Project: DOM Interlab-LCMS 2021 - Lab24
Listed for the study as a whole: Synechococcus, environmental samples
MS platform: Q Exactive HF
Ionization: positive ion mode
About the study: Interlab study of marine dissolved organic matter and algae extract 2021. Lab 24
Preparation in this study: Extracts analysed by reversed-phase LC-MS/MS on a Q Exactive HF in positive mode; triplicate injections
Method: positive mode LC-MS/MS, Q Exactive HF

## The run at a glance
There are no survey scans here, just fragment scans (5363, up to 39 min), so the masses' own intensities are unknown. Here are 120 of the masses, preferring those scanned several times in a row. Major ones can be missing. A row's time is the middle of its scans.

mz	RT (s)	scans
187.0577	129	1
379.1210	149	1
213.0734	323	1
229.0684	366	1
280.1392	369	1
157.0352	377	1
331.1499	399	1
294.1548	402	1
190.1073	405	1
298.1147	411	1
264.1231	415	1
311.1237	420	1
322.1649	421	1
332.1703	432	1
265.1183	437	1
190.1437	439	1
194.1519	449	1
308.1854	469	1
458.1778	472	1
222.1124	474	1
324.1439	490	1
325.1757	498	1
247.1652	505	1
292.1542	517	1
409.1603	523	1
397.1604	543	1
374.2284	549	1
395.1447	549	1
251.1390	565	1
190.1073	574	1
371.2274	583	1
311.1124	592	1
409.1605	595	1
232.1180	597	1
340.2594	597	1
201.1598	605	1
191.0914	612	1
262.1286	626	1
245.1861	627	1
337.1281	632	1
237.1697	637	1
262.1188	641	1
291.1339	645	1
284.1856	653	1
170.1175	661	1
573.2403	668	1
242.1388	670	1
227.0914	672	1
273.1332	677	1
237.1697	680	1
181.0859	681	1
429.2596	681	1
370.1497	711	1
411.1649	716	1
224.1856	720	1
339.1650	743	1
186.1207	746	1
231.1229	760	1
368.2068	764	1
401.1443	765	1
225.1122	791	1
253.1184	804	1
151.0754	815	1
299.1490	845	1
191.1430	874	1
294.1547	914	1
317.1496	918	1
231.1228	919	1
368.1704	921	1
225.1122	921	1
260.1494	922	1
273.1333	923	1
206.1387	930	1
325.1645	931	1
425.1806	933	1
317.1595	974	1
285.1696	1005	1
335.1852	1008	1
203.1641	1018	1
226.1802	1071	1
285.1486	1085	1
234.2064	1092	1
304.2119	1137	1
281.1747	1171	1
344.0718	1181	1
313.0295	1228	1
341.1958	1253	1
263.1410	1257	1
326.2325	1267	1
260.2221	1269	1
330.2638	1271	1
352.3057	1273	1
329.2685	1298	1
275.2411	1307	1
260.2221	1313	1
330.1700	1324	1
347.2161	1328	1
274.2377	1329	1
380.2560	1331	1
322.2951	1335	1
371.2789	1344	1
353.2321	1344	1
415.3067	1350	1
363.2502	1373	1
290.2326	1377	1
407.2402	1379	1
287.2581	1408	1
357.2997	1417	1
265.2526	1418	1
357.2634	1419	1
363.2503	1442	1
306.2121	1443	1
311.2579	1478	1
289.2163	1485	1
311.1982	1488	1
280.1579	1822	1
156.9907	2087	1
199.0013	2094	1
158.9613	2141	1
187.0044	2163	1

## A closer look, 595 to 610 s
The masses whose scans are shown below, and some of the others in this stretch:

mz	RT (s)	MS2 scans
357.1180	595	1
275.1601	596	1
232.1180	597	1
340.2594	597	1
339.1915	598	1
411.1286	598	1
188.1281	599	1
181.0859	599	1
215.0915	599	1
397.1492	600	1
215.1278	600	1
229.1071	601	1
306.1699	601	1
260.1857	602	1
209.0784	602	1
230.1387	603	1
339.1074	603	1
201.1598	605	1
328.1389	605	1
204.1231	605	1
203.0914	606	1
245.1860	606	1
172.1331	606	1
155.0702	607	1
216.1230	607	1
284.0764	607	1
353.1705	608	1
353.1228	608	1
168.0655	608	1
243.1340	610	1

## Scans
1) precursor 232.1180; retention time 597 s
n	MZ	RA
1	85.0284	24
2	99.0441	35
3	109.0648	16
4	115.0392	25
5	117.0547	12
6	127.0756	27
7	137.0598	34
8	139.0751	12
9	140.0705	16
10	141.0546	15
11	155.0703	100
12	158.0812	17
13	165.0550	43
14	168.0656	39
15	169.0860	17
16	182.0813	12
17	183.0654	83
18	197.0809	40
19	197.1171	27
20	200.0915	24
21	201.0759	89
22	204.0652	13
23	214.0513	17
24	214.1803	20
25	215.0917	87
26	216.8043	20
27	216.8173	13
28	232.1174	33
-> Ion formula C10H18NO5+; adduct and structure open. (p = 1.00).
Annotated peaks:
- m/z 85.0284 C4H5O2+
- m/z 99.0441 C5H7O2+
- m/z 109.0648 C7H9O+
- m/z 115.0392 C5H7O3+
- m/z 117.0547 C5H9O3+
- m/z 127.0756 C7H11O2+
- m/z 137.0598 C8H9O2+
- m/z 139.0751 C8H11O2+
- m/z 141.0546 C7H9O3+
- m/z 155.0703 C8H11O3+
- m/z 158.0812 C7H12NO3+
- m/z 165.0550 C9H9O3+
- m/z 168.0656 C8H10NO3+
- m/z 169.0860 C9H13O3+
- m/z 182.0813 C9H12NO3+
- m/z 183.0654 C9H11O4+
- m/z 197.0809 C10H13O4+
- m/z 200.0915 C9H14NO4+
- m/z 201.0759 C9H13O5+
- m/z 215.0917 C10H15O5+
- m/z 232.1174 precursor

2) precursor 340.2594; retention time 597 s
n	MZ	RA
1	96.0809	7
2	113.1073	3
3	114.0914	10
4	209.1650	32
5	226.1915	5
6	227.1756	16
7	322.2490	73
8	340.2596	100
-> Ion formula C18H34N3O3+; adduct and structure open. (p = 0.99). Class: Lactams.
Annotated peaks:
- m/z 96.0809 C6H10N+
- m/z 113.1073 C6H13N2+
- m/z 114.0914 C6H12NO+
- m/z 209.1650 C12H21N2O+
- m/z 226.1915 C12H24N3O+
- m/z 227.1756 C12H23N2O2+
- m/z 322.2490 C18H32N3O2+
- m/z 340.2596 precursor

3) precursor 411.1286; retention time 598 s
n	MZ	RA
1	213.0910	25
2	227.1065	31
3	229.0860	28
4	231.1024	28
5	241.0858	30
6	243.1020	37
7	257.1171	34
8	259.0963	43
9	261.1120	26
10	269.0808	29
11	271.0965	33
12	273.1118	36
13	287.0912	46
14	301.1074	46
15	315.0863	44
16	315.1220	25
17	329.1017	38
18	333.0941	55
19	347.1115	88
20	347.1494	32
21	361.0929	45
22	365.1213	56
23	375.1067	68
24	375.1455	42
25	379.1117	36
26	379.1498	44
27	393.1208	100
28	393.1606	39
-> Likely formula C19H22O10 ([M+H]+, ion C19H23O10+). (p = 0.87).
Annotated peaks:
- m/z 213.0910 C14H13O2+
- m/z 227.1065 C15H15O2+
- m/z 229.0860 C14H13O3+
- m/z 231.1024 C14H15O3+
- m/z 241.0858 C15H13O3+
- m/z 243.1020 C15H15O3+
- m/z 257.1171 C16H17O3+
- m/z 259.0963 C15H15O4+
- m/z 261.1120 C15H17O4+
- m/z 269.0808 C16H13O4+
- m/z 271.0965 C16H15O4+
- m/z 273.1118 C16H17O4+
- m/z 287.0912 C16H15O5+
- m/z 301.1074 C17H17O5+
- m/z 315.0863 C17H15O6+
- m/z 315.1220 C18H19O5+
- m/z 329.1017 C18H17O6+
- m/z 361.0929 C18H17O8+
- m/z 375.1067 C19H19O8+

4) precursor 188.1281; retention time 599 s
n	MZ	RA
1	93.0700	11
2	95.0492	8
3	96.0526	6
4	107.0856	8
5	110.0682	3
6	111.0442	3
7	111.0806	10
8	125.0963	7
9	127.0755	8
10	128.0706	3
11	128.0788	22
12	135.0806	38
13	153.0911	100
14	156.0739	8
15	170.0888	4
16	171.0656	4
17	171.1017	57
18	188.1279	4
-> Likely formula C9H14O3 ([M+NH4]+, ion C9H18NO3+). (p = 0.93). Class: Lactones.
Annotated peaks:
- m/z 93.0700 C7H9+
- m/z 95.0492 C6H7O+
- m/z 107.0856 C8H11+
- m/z 111.0806 C7H11O+
- m/z 125.0963 C8H13O+
- m/z 127.0755 C7H11O2+
- m/z 135.0806 C9H11O+
- m/z 153.0911 C9H13O2+
- m/z 171.1017 C9H15O3+
- m/z 188.1279 precursor
Chance of each structure for C9H14O3 [M+NH4]+:
- 5-(4-oxopentyl)oxolan-2-one, CC(=O)CCCC1CCC(=O)O1, p=0.22
- 6-(3-oxobutyl)oxan-2-one, CC(=O)CCC1CCCC(=O)O1, p=0.04
- not listed, p=0.74

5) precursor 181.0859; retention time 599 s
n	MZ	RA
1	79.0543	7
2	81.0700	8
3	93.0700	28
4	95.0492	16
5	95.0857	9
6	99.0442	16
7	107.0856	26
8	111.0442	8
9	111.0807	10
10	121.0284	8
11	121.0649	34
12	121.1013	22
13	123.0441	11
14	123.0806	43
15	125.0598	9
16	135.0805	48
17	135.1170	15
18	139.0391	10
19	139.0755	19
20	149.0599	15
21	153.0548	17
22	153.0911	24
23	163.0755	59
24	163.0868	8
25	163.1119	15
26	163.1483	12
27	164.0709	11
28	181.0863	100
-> Ion formula C10H13O3+; adduct and structure open. (p = 1.00).
Annotated peaks:
- m/z 79.0543 C6H7+
- m/z 81.0700 C6H9+
- m/z 93.0700 C7H9+
- m/z 95.0492 C6H7O+
- m/z 95.0857 C7H11+
- m/z 99.0442 C5H7O2+
- m/z 107.0856 C8H11+
- m/z 111.0442 C6H7O2+
- m/z 111.0807 C7H11O+
- m/z 121.0284 C7H5O2+
- m/z 121.0649 C8H9O+
- m/z 123.0441 C7H7O2+
- m/z 123.0806 C8H11O+
- m/z 125.0598 C7H9O2+
- m/z 135.0805 C9H11O+
- m/z 139.0391 C7H7O3+
- m/z 139.0755 C8H11O2+
- m/z 149.0599 C9H9O2+
- m/z 153.0548 C8H9O3+
- m/z 153.0911 C9H13O2+
- m/z 163.0755 C10H11O2+
- m/z 181.0863 precursor

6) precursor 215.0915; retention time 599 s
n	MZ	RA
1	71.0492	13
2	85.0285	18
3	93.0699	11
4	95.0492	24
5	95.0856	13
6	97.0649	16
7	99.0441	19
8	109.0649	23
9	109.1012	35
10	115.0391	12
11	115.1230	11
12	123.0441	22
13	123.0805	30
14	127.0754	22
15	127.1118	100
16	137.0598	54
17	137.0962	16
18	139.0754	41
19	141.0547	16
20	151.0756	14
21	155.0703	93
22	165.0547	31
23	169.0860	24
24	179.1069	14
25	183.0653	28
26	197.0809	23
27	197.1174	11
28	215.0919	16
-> Ion formula C10H15O5+; adduct and structure open. (p = 1.00).
Annotated peaks:
- m/z 71.0492 C4H7O+
- m/z 85.0285 C4H5O2+
- m/z 93.0699 C7H9+
- m/z 95.0492 C6H7O+
- m/z 95.0856 C7H11+
- m/z 97.0649 C6H9O+
- m/z 99.0441 C5H7O2+
- m/z 109.0649 C7H9O+
- m/z 109.1012 C8H13+
- m/z 115.0391 C5H7O3+
- m/z 123.0441 C7H7O2+
- m/z 123.0805 C8H11O+
- m/z 127.0754 C7H11O2+
- m/z 127.1118 C8H15O+
- m/z 137.0598 C8H9O2+
- m/z 137.0962 C9H13O+
- m/z 139.0754 C8H11O2+
- m/z 141.0547 C7H9O3+
- m/z 151.0756 C9H11O2+
- m/z 155.0703 C8H11O3+
- m/z 165.0547 C9H9O3+
- m/z 169.0860 C9H13O3+
- m/z 183.0653 C9H11O4+
- m/z 197.0809 C10H13O4+
- m/z 215.0919 precursor

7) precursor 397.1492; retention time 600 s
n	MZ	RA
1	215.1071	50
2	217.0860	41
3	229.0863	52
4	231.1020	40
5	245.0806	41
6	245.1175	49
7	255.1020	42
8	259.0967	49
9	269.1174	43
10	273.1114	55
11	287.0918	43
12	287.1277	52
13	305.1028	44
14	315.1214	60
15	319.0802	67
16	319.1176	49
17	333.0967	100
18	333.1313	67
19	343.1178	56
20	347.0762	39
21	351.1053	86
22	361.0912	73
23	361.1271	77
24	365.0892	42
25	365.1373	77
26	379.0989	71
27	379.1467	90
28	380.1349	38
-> Likely formula C19H24O9 ([M+H]+, ion C19H25O9+). (p = 0.96).
Annotated peaks:
- m/z 215.1071 C14H15O2+
- m/z 217.0860 C13H13O3+
- m/z 229.0863 C14H13O3+
- m/z 231.1020 C14H15O3+
- m/z 245.0806 C14H13O4+
- m/z 245.1175 C15H17O3+
- m/z 255.1020 C16H15O3+
- m/z 259.0967 C15H15O4+
- m/z 269.1174 C17H17O3+
- m/z 273.1114 C16H17O4+
- m/z 287.0918 C16H15O5+
- m/z 287.1277 C17H19O4+
- m/z 305.1028 C16H17O6+
- m/z 319.1176 C17H19O6+
- m/z 333.0967 C17H17O7+
- m/z 343.1178 C19H19O6+

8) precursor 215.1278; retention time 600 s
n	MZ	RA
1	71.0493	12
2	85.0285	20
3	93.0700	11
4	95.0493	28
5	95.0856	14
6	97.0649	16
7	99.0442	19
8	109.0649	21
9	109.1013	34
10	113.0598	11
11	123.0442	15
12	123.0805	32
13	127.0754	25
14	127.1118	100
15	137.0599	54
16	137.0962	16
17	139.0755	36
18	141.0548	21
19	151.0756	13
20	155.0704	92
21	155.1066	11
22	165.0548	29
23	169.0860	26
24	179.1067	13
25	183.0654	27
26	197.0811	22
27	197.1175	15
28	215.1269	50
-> Ion formula C11H19O4+; adduct and structure open. (p = 1.00).
Annotated peaks:
- m/z 71.0493 C4H7O+
- m/z 85.0285 C4H5O2+
- m/z 93.0700 C7H9+
- m/z 95.0493 C6H7O+
- m/z 95.0856 C7H11+
- m/z 97.0649 C6H9O+
- m/z 99.0442 C5H7O2+
- m/z 109.0649 C7H9O+
- m/z 109.1013 C8H13+
- m/z 113.0598 C6H9O2+
- m/z 123.0805 C8H11O+
- m/z 127.0754 C7H11O2+
- m/z 127.1118 C8H15O+
- m/z 137.0599 C8H9O2+
- m/z 137.0962 C9H13O+
- m/z 139.0755 C8H11O2+
- m/z 141.0548 C7H9O3+
- m/z 151.0756 C9H11O2+
- m/z 155.0704 C8H11O3+
- m/z 155.1066 C9H15O2+
- m/z 169.0860 C9H13O3+
- m/z 179.1067 C11H15O2+
- m/z 197.1175 C11H17O3+
- m/z 215.1269 precursor

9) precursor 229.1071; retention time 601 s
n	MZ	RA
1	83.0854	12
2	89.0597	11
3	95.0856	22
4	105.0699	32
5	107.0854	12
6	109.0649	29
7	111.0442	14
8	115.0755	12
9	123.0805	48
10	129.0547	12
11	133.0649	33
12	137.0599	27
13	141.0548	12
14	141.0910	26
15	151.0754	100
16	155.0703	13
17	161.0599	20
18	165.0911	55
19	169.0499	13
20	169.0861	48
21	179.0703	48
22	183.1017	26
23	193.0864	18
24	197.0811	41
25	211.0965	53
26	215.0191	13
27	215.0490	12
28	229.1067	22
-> Likely formula C11H16O5 ([M+H]+, ion C11H17O5+). (p = 0.97).
Annotated peaks:
- m/z 83.0854 C6H11+
- m/z 89.0597 C4H9O2+
- m/z 95.0856 C7H11+
- m/z 105.0699 C8H9+
- m/z 107.0854 C8H11+
- m/z 109.0649 C7H9O+
- m/z 111.0442 C6H7O2+
- m/z 115.0755 C6H11O2+
- m/z 123.0805 C8H11O+
- m/z 129.0547 C6H9O3+
- m/z 133.0649 C9H9O+
- m/z 137.0599 C8H9O2+
- m/z 141.0548 C7H9O3+
- m/z 141.0910 C8H13O2+
- m/z 151.0754 C9H11O2+
- m/z 155.0703 C8H11O3+
- m/z 161.0599 C10H9O2+
- m/z 165.0911 C10H13O2+
- m/z 169.0499 C8H9O4+
- m/z 169.0861 C9H13O3+
- m/z 179.0703 C10H11O3+
- m/z 183.1017 C10H15O3+
- m/z 193.0864 C11H13O3+
- m/z 197.0811 C10H13O4+
- m/z 211.0965 C11H15O4+
- m/z 229.1067 precursor

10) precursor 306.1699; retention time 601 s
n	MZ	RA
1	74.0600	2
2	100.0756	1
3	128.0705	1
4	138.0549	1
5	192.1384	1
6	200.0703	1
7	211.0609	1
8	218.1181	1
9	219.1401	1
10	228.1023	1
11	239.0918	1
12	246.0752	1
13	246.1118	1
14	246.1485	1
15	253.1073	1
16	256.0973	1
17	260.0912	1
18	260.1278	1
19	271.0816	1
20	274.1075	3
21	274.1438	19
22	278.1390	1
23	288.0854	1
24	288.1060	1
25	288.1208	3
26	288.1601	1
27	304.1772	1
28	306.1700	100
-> Tentative composition C17H24NO4+. (p = 0.86).
Annotated peaks:
- m/z 74.0600 C3H8NO+
- m/z 128.0705 C6H10NO2+
- m/z 218.1181 C13H16NO2+
- m/z 228.1023 C14H14NO2+
- m/z 246.1118 C14H16NO3+
- m/z 246.1485 C15H20NO2+
- m/z 260.1278 C15H18NO3+
- m/z 274.1438 C16H20NO3+
- m/z 278.1390 C15H20NO4+
- m/z 288.1601 C17H22NO3+
- m/z 306.1700 precursor

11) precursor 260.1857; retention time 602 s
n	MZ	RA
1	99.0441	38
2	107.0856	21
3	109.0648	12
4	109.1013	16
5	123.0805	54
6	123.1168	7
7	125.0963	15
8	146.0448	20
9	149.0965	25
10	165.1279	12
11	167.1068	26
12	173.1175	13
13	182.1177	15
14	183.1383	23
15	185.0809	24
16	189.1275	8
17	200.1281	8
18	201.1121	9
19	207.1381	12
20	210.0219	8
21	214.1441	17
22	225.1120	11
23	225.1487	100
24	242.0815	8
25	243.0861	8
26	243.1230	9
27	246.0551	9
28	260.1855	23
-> Ion formula C13H26NO4+; adduct and structure open. (p = 0.99).
Annotated peaks:
- m/z 99.0441 C5H7O2+
- m/z 107.0856 C8H11+
- m/z 109.0648 C7H9O+
- m/z 109.1013 C8H13+
- m/z 123.0805 C8H11O+
- m/z 123.1168 C9H15+
- m/z 125.0963 C8H13O+
- m/z 149.0965 C10H13O+
- m/z 165.1279 C11H17O+
- m/z 167.1068 C10H15O2+
- m/z 173.1175 C9H17O3+
- m/z 182.1177 C10H16NO2+
- m/z 183.1383 C11H19O2+
- m/z 189.1275 C13H17O+
- m/z 200.1281 C10H18NO3+
- m/z 201.1121 C10H17O4+
- m/z 207.1381 C13H19O2+
- m/z 214.1441 C11H20NO3+
- m/z 225.1487 C13H21O3+
- m/z 260.1855 precursor

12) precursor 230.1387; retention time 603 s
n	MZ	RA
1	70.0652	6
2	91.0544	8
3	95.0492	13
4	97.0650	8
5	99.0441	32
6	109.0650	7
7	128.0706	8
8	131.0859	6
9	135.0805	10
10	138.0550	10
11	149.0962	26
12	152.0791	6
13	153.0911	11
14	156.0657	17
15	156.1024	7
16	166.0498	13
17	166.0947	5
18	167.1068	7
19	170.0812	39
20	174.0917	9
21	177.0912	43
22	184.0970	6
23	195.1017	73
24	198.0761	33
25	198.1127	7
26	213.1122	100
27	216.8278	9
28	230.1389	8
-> Ion formula C11H20NO4+; adduct and structure open. (p = 1.00).
Annotated peaks:
- m/z 91.0544 C7H7+
- m/z 95.0492 C6H7O+
- m/z 97.0650 C6H9O+
- m/z 99.0441 C5H7O2+
- m/z 109.0650 C7H9O+
- m/z 131.0859 C10H11+
- m/z 135.0805 C9H11O+
- m/z 149.0962 C10H13O+
- m/z 153.0911 C9H13O2+
- m/z 156.0657 C7H10NO3+
- m/z 156.1024 C8H14NO2+
- m/z 167.1068 C10H15O2+
- m/z 170.0812 C8H12NO3+
- m/z 177.0912 C11H13O2+
- m/z 184.0970 C9H14NO3+
- m/z 195.1017 C11H15O3+
- m/z 198.1127 C10H16NO3+
- m/z 213.1122 C11H17O4+
- m/z 230.1389 precursor

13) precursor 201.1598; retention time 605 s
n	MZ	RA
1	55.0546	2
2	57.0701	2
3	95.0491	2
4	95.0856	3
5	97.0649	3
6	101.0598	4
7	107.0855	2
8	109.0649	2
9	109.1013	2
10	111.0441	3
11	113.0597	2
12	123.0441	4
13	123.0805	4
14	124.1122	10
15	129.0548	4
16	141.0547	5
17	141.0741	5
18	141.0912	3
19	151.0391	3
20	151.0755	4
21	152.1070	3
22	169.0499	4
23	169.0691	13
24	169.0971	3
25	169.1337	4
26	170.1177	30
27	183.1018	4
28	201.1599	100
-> Tentative composition C10H21N2O2+. (p = 0.82).
Annotated peaks:
- m/z 55.0546 C4H7+
- m/z 57.0701 C4H9+
- m/z 95.0491 C6H7O+
- m/z 95.0856 C7H11+
- m/z 97.0649 C6H9O+
- m/z 101.0598 C5H9O2+
- m/z 107.0855 C8H11+
- m/z 109.0649 C7H9O+
- m/z 109.1013 C8H13+
- m/z 113.0597 C6H9O2+
- m/z 123.0805 C8H11O+
- m/z 124.1122 C8H14N+
- m/z 141.0912 C8H13O2+
- m/z 152.1070 C9H14NO+
- m/z 169.1337 C9H17N2O+
- m/z 170.1177 C9H16NO2+
- m/z 201.1599 precursor

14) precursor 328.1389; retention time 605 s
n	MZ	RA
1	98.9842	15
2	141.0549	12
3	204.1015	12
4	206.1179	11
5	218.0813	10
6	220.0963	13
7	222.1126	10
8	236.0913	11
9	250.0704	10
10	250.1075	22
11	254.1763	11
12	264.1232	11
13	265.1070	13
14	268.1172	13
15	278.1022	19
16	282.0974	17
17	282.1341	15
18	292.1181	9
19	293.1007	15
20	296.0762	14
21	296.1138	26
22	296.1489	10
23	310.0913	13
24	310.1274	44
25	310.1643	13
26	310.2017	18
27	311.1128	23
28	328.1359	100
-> Mass differences fit NH3 to 311.1128, H2O to 310.1274, CH4O to 296.1138, C2H6O to 282.0974. Fragments with one fitting formula: 141.0549 C7H9O3+. Formula: undetermined. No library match.

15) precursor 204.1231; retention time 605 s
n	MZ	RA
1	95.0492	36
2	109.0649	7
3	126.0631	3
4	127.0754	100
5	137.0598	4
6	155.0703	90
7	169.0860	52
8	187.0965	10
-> Ion formula C9H18NO4+; adduct and structure open. (p = 1.00).
Annotated peaks:
- m/z 95.0492 C6H7O+
- m/z 109.0649 C7H9O+
- m/z 127.0754 C7H11O2+
- m/z 137.0598 C8H9O2+
- m/z 155.0703 C8H11O3+
- m/z 169.0860 C9H13O3+
- m/z 187.0965 C9H15O4+

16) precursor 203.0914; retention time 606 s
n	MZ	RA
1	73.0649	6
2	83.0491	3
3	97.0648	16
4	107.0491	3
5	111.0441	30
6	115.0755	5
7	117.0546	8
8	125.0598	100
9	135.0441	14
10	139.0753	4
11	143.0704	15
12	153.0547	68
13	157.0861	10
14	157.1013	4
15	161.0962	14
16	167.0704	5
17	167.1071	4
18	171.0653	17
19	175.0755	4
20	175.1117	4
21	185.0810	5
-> Ion formula C9H15O5+; adduct and structure open. (p = 1.00).
Annotated peaks:
- m/z 73.0649 C4H9O+
- m/z 97.0648 C6H9O+
- m/z 111.0441 C6H7O2+
- m/z 115.0755 C6H11O2+
- m/z 117.0546 C5H9O3+
- m/z 125.0598 C7H9O2+
- m/z 135.0441 C8H7O2+
- m/z 143.0704 C7H11O3+
- m/z 153.0547 C8H9O3+
- m/z 157.0861 C8H13O3+
- m/z 167.0704 C9H11O3+
- m/z 171.0653 C8H11O4+
- m/z 185.0810 C9H13O4+

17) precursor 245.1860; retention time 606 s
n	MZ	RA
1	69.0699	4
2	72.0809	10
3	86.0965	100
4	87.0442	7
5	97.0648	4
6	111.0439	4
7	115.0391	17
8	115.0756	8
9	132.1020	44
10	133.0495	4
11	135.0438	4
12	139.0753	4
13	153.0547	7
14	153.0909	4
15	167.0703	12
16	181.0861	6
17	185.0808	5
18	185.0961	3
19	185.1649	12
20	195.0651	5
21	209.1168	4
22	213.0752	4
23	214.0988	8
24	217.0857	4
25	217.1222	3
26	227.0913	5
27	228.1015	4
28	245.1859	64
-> Likely formula C12H24N2O3 ([M+H]+, ion C12H25N2O3+). (p = 0.89). Class: Carboxylic acids and derivatives.
Annotated peaks:
- m/z 69.0699 C5H9+
- m/z 72.0809 C4H10N+
- m/z 86.0965 C5H12N+
- m/z 87.0442 C4H7O2+
- m/z 115.0391 C5H7O3+
- m/z 115.0756 C6H11O2+
- m/z 132.1020 C6H14NO2+
- m/z 185.1649 C10H21N2O+
- m/z 245.1859 precursor
Chance of each structure for C12H24N2O3 [M+H]+:
- H-Leu-Ile-OH, CCC(C)C(NC(=O)C(N)CC(C)C)C(=O)O, p=0.13
- not listed, p=0.87

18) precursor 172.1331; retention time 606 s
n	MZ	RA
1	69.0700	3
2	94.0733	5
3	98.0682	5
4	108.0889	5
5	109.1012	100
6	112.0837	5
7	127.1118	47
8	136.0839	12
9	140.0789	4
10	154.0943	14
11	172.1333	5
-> Ion formula C9H18NO2+; adduct and structure open. (p = 1.00).
Annotated peaks:
- m/z 109.1012 C8H13+
- m/z 127.1118 C8H15O+
- m/z 172.1333 precursor

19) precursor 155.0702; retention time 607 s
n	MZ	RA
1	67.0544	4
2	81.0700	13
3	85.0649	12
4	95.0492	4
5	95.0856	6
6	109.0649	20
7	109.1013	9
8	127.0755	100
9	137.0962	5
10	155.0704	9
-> Ion formula C8H11O3+; adduct and structure open. (p = 1.00).
Annotated peaks:
- m/z 67.0544 C5H7+
- m/z 81.0700 C6H9+
- m/z 85.0649 C5H9O+
- m/z 95.0492 C6H7O+
- m/z 109.0649 C7H9O+
- m/z 127.0755 C7H11O2+
- m/z 155.0704 precursor

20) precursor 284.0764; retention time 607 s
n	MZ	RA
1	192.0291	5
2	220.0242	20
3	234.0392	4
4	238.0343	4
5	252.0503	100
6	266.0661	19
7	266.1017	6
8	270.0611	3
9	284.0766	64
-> Ion formula C12H14NO7+; adduct and structure open. (p = 0.94).
Annotated peaks:
- m/z 192.0291 C9H6NO4+
- m/z 220.0242 C10H6NO5+
- m/z 238.0343 C10H8NO6+
- m/z 252.0503 C11H10NO6+
- m/z 266.0661 C12H12NO6+
- m/z 284.0766 precursor

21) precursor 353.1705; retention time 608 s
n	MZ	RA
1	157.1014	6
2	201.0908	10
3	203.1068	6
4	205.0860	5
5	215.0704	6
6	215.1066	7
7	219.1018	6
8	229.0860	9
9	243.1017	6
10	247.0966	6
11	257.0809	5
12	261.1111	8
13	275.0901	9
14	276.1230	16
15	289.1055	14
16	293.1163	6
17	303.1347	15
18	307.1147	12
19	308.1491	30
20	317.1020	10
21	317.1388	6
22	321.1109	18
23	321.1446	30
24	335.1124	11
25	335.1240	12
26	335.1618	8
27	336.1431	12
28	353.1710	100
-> Tentative composition C17H25N2O6+. (p = 0.56).
Annotated peaks:
- m/z 157.1014 C12H13+
- m/z 201.0908 C13H13O2+
- m/z 203.1068 C13H15O2+
- m/z 205.0860 C12H13O3+
- m/z 215.1066 C14H15O2+
- m/z 219.1018 C13H15O3+
- m/z 229.0860 C14H13O3+
- m/z 243.1017 C15H15O3+
- m/z 247.0966 C14H15O4+
- m/z 257.0809 C15H13O4+
- m/z 276.1230 C15H18NO4+
- m/z 303.1347 C16H19N2O4+
- m/z 308.1491 C16H22NO5+
- m/z 321.1446 C16H21N2O5+
- m/z 353.1710 precursor

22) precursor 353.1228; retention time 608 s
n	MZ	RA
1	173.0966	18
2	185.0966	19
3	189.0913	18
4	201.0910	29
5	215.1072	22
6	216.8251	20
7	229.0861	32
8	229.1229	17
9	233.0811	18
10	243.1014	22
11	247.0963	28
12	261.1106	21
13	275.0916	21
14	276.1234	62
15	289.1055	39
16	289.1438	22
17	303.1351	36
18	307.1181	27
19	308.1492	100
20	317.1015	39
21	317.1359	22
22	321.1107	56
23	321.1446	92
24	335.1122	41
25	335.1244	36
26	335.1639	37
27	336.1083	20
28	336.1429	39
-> Tentative composition C17H21O8+.

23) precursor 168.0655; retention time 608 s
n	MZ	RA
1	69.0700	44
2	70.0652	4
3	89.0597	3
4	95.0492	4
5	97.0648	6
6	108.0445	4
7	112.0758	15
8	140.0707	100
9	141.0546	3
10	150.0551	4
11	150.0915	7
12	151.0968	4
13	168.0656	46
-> Ion formula C8H10NO3+; adduct and structure open. (p = 0.96).
Annotated peaks:
- m/z 69.0700 C5H9+
- m/z 95.0492 C6H7O+
- m/z 97.0648 C6H9O+
- m/z 108.0445 C6H6NO+
- m/z 112.0758 C6H10NO+
- m/z 140.0707 C7H10NO2+
- m/z 168.0656 precursor

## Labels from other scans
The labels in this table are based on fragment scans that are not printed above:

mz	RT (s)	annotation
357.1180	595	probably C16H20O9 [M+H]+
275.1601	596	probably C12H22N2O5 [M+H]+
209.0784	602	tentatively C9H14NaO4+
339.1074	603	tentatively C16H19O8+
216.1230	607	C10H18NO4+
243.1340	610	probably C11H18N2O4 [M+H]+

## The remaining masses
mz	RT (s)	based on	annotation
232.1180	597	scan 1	C10H18NO5+
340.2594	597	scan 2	C18H34N3O3+
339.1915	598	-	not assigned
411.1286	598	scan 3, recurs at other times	probably C19H22O10 [M+H]+ (perhaps background, or a peak's tail)
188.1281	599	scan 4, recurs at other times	probably C9H14O3 [M+NH4]+ (perhaps background, or a peak's tail)
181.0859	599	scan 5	C10H13O3+
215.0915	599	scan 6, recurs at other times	C10H15O5+ (perhaps background, or a peak's tail)
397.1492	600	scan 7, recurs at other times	probably C19H24O9 [M+H]+ (perhaps background, or a peak's tail)
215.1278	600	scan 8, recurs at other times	C11H19O4+ (perhaps background, or a peak's tail)
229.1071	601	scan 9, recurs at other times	probably C11H16O5 [M+H]+ (perhaps background, or a peak's tail)
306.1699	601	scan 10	tentatively C17H24NO4+
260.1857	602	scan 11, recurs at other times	C13H26NO4+ (perhaps background, or a peak's tail)
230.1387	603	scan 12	C11H20NO4+
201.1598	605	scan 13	tentatively C10H21N2O2+
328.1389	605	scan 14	not assigned
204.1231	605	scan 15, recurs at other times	C9H18NO4+ (perhaps background, or a peak's tail)
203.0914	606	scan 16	C9H15O5+
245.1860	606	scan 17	probably C12H24N2O3 [M+H]+
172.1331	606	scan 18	C9H18NO2+
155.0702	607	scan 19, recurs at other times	C8H11O3+ (perhaps background, or a peak's tail)
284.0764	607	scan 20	C12H14NO7+
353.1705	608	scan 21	tentatively C17H25N2O6+
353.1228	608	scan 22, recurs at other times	tentatively C17H21O8+ (perhaps background, or a peak's tail)
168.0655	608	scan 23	C8H10NO3+